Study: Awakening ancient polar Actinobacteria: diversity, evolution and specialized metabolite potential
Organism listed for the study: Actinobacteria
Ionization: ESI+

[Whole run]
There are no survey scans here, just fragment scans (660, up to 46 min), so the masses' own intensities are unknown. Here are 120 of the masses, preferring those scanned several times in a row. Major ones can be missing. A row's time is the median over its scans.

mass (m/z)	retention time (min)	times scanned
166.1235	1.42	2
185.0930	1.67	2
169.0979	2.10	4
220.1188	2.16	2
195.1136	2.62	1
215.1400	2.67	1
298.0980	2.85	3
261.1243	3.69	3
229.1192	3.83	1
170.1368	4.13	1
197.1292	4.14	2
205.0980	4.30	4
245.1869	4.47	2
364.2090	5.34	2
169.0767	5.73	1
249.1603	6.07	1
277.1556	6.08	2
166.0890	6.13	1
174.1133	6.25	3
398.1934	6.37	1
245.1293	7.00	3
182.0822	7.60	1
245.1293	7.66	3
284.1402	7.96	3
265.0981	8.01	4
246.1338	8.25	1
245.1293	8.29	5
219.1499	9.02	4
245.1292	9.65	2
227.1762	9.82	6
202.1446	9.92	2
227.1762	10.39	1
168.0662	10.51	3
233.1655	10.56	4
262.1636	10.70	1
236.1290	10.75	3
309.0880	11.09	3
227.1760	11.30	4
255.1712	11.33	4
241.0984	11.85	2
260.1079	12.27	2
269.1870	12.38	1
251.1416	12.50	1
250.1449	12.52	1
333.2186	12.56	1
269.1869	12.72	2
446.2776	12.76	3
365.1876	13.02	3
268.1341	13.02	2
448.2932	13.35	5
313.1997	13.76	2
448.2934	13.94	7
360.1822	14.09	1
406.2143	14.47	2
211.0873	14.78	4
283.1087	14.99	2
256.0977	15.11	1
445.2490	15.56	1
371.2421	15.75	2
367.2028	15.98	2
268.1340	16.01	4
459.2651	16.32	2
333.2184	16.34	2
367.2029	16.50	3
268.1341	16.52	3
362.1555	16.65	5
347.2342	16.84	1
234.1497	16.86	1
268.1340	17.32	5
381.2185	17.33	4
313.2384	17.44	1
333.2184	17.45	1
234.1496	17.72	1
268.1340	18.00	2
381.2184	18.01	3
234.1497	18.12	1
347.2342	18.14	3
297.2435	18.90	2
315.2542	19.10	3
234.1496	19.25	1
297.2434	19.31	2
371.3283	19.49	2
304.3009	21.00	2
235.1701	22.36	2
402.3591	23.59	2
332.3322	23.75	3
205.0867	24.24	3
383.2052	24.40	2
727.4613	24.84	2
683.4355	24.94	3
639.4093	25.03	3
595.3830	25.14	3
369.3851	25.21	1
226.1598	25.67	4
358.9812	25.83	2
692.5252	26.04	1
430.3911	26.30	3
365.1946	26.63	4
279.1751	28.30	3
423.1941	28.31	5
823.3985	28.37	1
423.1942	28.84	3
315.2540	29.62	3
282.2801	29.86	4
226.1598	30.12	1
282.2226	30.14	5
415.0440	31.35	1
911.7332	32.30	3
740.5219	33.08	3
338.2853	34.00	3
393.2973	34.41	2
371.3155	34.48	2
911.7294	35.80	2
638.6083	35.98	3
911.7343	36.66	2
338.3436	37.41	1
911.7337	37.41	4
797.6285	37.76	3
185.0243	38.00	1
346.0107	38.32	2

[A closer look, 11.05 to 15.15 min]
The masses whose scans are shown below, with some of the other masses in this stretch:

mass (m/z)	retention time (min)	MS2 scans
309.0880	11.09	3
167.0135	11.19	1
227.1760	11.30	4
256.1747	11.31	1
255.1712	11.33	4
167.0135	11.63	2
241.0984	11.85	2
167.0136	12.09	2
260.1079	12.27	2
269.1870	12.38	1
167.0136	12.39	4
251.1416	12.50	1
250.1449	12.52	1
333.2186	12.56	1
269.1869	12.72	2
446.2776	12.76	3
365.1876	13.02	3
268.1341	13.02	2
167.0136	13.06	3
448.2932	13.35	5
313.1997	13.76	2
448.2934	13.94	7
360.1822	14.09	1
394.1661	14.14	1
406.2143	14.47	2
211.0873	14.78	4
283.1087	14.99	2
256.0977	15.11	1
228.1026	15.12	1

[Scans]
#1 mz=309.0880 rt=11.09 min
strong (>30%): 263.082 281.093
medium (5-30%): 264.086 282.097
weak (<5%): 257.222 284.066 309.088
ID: Neutral losses: CO to 281.093, CH2O2 to 263.082. Tentative formulas, best first: C17H13N2O4+, score 0.80. Top candidate: [M+H]+ of C17H12N2O4. If C17H13N2O4+: fragment formulas: 281.093 C16H13N2O3+, 263.082 C16H11N2O2+. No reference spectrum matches.

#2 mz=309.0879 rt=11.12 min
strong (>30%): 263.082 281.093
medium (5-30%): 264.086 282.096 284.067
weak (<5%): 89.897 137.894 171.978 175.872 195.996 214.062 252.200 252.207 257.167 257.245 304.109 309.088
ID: Neutral losses: CO to 281.093, CH2O2 to 263.082. Tentative formulas, best first: C17H13N2O4+, score 0.71. Top candidate: [M+H]+ of C17H12N2O4. If C17H13N2O4+: assigned product ions: 281.093 C16H13N2O3+, 263.082 C16H11N2O2+. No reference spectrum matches.

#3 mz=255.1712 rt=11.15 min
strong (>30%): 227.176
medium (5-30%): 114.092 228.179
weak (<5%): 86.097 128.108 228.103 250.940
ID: Likely formula C13H22N2O3 ([M+H]+, ion C13H23N2O3+). (p = 0.89). Class: Carboxylic acids and derivatives.
Assigned peaks:
114.092 C6H12NO+
128.108 C7H14NO+
227.176 C12H23N2O2+ (loss of CO)

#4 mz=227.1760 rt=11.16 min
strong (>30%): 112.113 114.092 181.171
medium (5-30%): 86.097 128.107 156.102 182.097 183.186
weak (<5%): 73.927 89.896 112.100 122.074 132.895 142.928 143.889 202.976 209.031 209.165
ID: Best ion formula, uncertain: C12H23N2O2+. (p = 0.87). Class: Carboxylic acids and derivatives.
Assigned peaks:
86.097 C5H12N+
112.113 C7H14N+
114.092 C6H12NO+
128.107 C7H14NO+ (loss of C5H9NO)
156.102 C8H14NO2+ (loss of C4H9N)
181.171 C11H21N2+ (loss of CH2O2)
183.186 C11H23N2+ (loss of CO2)
209.165 C12H21N2O+ (loss of H2O)

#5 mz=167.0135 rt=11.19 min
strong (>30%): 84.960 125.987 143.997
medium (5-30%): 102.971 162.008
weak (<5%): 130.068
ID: Reads as inorganic or metal-containing ion. (p = 0.80)

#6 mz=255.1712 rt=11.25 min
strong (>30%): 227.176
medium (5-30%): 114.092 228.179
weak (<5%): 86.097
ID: Likely formula C13H22N2O3 ([M+H]+, ion C13H23N2O3+). (p = 0.89). Class: Carboxylic acids and derivatives.
Assigned peaks:
86.097 C5H12N+
114.092 C6H12NO+
227.176 C12H23N2O2+ (loss of CO)

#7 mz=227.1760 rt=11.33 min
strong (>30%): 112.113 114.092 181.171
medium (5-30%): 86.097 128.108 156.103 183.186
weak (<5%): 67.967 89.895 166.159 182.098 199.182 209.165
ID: Best ion formula, uncertain: C12H23N2O2+. (p = 0.87). Class: Carboxylic acids and derivatives.
Assigned peaks:
86.097 C5H12N+
112.113 C7H14N+
114.092 C6H12NO+
128.108 C7H14NO+ (loss of C5H9NO)
156.103 C8H14NO2+ (loss of C4H9N)
166.159 C11H20N+ (loss of CH3NO2)
181.171 C11H21N2+ (loss of CH2O2)
183.186 C11H23N2+ (loss of CO2)

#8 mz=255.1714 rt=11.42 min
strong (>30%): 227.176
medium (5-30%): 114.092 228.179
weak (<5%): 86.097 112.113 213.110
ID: Likely formula C13H22N2O3 ([M+H]+, ion C13H23N2O3+). (p = 0.89). Class: Carboxylic acids and derivatives.
Assigned peaks:
114.092 C6H12NO+
227.176 C12H23N2O2+ (loss of CO)

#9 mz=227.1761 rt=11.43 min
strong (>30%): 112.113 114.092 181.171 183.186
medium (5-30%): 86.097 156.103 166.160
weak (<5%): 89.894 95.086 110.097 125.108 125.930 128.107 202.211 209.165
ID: Best ion formula, uncertain: C12H23N2O2+. (p = 0.87). Class: Carboxylic acids and derivatives.
Assigned peaks:
86.097 C5H12N+
110.097 C7H12N+
112.113 C7H14N+
114.092 C6H12NO+
156.103 C8H14NO2+ (loss of C4H9N)
166.160 C11H20N+ (loss of CH3NO2)
181.171 C11H21N2+ (loss of CH2O2)
183.186 C11H23N2+ (loss of CO2)

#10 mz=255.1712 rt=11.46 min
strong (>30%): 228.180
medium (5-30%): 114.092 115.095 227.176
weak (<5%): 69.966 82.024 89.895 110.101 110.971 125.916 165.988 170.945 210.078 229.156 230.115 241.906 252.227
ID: Best ion formula, uncertain: C13H23N2O3+. This scan alone may not settle the call. Some main peaks are unassigned, so the spectrum may be mixed.

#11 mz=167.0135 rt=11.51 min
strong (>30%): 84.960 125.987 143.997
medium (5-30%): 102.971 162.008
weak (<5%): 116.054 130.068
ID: Reads as inorganic or metal-containing ion. (p = 0.80)

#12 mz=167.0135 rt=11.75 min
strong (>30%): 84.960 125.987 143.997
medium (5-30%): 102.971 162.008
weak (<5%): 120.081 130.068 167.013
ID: Reads as inorganic or metal-containing ion. (p = 0.80)

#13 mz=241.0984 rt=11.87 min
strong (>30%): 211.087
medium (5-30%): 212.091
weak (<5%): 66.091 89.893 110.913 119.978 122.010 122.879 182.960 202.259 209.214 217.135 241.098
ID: Best ion formula, uncertain: C14H13N2O2+. This scan alone may not settle the call. (p = 0.72).
Assigned peaks:
211.087 C13H11N2O+ (loss of CH2O)
241.098 C14H13N2O2+ precursor

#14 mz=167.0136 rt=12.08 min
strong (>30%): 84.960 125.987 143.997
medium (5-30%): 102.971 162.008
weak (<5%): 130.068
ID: Reads as inorganic or metal-containing ion. (p = 0.80)

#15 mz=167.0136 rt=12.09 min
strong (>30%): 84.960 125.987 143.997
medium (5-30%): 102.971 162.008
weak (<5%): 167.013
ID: Reads as inorganic or metal-containing ion. (p = 0.80)

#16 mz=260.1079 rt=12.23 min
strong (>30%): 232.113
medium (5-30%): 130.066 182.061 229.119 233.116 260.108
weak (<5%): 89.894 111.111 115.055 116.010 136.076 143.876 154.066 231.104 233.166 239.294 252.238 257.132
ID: Composition C18H14NO+; not identified further. (p = 0.99).
Assigned peaks:
130.066 C9H8N+
182.061 C12H8NO+ (loss of C6H6)
232.113 C17H14N+ (loss of CO)
260.108 C18H14NO+ precursor
Candidates, with the chance of each:
O=C(C=Cc1ccccc1)c1ccnc2ccccc12 as [M+H]+ (in silico), p=8%
2-hydroxy-N-naphthalen-2-yl-2-phenylacetamide, O=C(Nc1ccc2ccccc2c1)C(O)c1ccccc1 as [M+H-H2O]+, p=4%
not listed, p=88%

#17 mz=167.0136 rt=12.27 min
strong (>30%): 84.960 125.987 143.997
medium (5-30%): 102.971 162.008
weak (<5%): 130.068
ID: Reads as inorganic or metal-containing ion. (p = 0.80)

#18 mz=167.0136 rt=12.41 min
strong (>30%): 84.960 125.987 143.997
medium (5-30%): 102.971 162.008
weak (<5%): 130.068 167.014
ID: Reads as inorganic or metal-containing ion. (p = 0.80)

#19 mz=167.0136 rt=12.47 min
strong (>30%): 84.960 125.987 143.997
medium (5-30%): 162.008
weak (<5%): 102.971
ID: Reads as inorganic or metal-containing ion. (p = 0.80)

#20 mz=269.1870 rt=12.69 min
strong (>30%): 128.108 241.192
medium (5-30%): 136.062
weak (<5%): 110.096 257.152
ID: Neutral losses: CO to 241.192. Low-mass fragments fit 128.108 C7H14NO+. Tentative formulas, best first: C14H25N2O3+, score 0.49. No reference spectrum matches.

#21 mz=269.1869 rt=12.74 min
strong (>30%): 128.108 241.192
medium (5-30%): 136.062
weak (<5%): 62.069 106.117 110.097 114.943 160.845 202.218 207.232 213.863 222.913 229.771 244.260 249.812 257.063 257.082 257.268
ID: Neutral losses: CO to 241.192. Low-mass fragments fit 128.108 C7H14NO+. Tentative formulas, best first: C14H25N2O3+, score 0.32. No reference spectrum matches.

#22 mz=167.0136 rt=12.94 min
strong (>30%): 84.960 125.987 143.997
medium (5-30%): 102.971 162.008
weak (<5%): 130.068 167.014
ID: Reads as inorganic or metal-containing ion. (p = 0.80)

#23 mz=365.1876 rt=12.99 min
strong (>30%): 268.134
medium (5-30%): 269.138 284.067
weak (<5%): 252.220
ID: Best ion formula, uncertain: C22H25N2O3+. (p = 0.68).
Assigned peaks:
268.134 C17H18NO2+ (loss of C5H7NO)

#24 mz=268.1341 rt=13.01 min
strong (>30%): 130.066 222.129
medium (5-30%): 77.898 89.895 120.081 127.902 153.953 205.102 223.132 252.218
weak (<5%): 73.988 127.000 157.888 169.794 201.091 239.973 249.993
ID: Neutral losses: CH2O2 to 222.129. Tentative formulas, best first: C17H18NO2+, score 0.92. Top candidate: [M+H]+ of C17H17NO2. If C17H18NO2+: assigned ions: 222.129 C16H16N+, 205.102 C16H13+, 201.091 C13H13O2+, 130.066 C9H8N+, 120.081 C8H10N+. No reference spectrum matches.

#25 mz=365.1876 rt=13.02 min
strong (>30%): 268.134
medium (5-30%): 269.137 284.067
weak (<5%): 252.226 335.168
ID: Tentative formulas, best first: C22H25N2O3+, score 0.33. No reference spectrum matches.

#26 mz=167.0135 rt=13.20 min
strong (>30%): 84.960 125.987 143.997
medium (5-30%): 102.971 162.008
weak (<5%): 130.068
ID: Reads as inorganic or metal-containing ion. (p = 0.80)

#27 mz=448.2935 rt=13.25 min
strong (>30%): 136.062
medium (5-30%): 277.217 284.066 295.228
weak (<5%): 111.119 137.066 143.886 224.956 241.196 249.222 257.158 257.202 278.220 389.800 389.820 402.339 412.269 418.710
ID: Likely formula C23H37N5O4 ([M+H]+, ion C23H38N5O4+). (p = 0.73).
Assigned peaks:
136.062 C5H6N5+
277.217 C18H29O2+
295.228 C18H31O3+

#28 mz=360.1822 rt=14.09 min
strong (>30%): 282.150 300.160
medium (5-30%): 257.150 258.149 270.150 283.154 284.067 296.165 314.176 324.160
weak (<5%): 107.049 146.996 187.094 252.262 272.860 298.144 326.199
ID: Likely formula C20H25NO5 ([M+H]+, ion C20H26NO5+). (p = 0.89).
Assigned peaks:
258.149 C16H20NO2+
270.150 C17H20NO2+ (loss of C3H6O3)
282.150 C18H20NO2+ (loss of C2H6O3)
296.165 C19H22NO2+ (loss of CH2O2 + H2O)
298.144 C18H20NO3+ (loss of C2H6O2)
300.160 C18H22NO3+ (loss of C2H4O2)
314.176 C19H24NO3+ (loss of CH2O2)
324.160 C20H22NO3+ (loss of 2 H2O)

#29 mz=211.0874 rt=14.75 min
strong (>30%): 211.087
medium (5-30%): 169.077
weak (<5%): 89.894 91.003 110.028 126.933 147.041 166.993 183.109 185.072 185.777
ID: Likely formula C13H10N2O ([M+H]+, ion C13H11N2O+). (p = 0.91).
Assigned peaks:
169.077 C11H9N2+ (loss of C2H2O)
185.072 C11H9N2O+ (loss of C2H2)
211.087 C13H11N2O+ precursor
Candidates for C13H10N2O [M+H]+, with the chance of each:
1-acetyl beta carboline, CC(=O)c1nccc2c1[nH]c1ccccc12, p=20%
1-(9H-pyrido[3,4-b]indol-3-yl)ethanone, CC(=O)c1cc2c(cn1)[nH]c1ccccc12, p=6%
1-(9H-pyrrolo[3,2-h]quinolin-3-yl)ethanone, CC(=O)c1cnc2c1ccc1ccc[nH]c12, p=3%
not listed, p=71%

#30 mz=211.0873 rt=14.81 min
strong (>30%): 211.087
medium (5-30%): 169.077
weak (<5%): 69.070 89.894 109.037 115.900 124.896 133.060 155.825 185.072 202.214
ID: Likely formula C13H10N2O ([M+H]+, ion C13H11N2O+). (p = 0.92).
Assigned peaks:
169.077 C11H9N2+ (loss of C2H2O)
185.072 C11H9N2O+ (loss of C2H2)
211.087 C13H11N2O+ precursor
Candidates for C13H10N2O [M+H]+, with the chance of each:
1-acetyl beta carboline, CC(=O)c1nccc2c1[nH]c1ccccc12, p=20%
1-(9H-pyrido[3,4-b]indol-3-yl)ethanone, CC(=O)c1cc2c(cn1)[nH]c1ccccc12, p=7%
not listed, p=73%

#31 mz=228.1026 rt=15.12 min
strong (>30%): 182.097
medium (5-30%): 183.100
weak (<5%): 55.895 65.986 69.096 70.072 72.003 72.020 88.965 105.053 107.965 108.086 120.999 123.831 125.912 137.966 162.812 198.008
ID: Likely formula C14H13NO2 ([M+H]+, ion C14H14NO2+). (p = 0.84).
Assigned peaks:
182.097 C13H12N+ (loss of CH2O2)

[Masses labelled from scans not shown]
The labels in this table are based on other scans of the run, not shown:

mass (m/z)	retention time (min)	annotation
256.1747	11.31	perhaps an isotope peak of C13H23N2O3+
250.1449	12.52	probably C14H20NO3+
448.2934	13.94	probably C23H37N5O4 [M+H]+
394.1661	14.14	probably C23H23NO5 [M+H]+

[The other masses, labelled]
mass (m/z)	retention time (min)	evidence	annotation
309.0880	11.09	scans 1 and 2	no label
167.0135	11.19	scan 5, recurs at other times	probably an inorganic or metal-containing ion (perhaps background, or a peak's tail)
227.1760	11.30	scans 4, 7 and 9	tentatively C12H23N2O2+
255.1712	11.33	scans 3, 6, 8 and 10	probably C13H22N2O3 [M+H]+
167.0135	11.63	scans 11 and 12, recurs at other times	probably an inorganic or metal-containing ion (perhaps background, or a peak's tail)
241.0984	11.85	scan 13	tentatively C14H13N2O2+
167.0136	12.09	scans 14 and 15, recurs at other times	probably an inorganic or metal-containing ion (perhaps background, or a peak's tail)
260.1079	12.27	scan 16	C18H14NO+
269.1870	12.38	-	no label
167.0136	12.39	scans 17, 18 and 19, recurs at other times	probably an inorganic or metal-containing ion (perhaps background, or a peak's tail)
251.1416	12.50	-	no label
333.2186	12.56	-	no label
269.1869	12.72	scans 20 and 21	no label
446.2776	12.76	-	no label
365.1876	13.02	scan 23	tentatively C22H25N2O3+
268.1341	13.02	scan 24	no label
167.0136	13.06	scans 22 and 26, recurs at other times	probably an inorganic or metal-containing ion (perhaps background, or a peak's tail)
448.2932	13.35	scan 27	probably C23H37N5O4 [M+H]+
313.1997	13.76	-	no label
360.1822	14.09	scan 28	probably C20H25NO5 [M+H]+
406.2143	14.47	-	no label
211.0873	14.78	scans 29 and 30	probably C13H10N2O [M+H]+
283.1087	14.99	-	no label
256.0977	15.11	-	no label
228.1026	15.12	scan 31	probably C14H13NO2 [M+H]+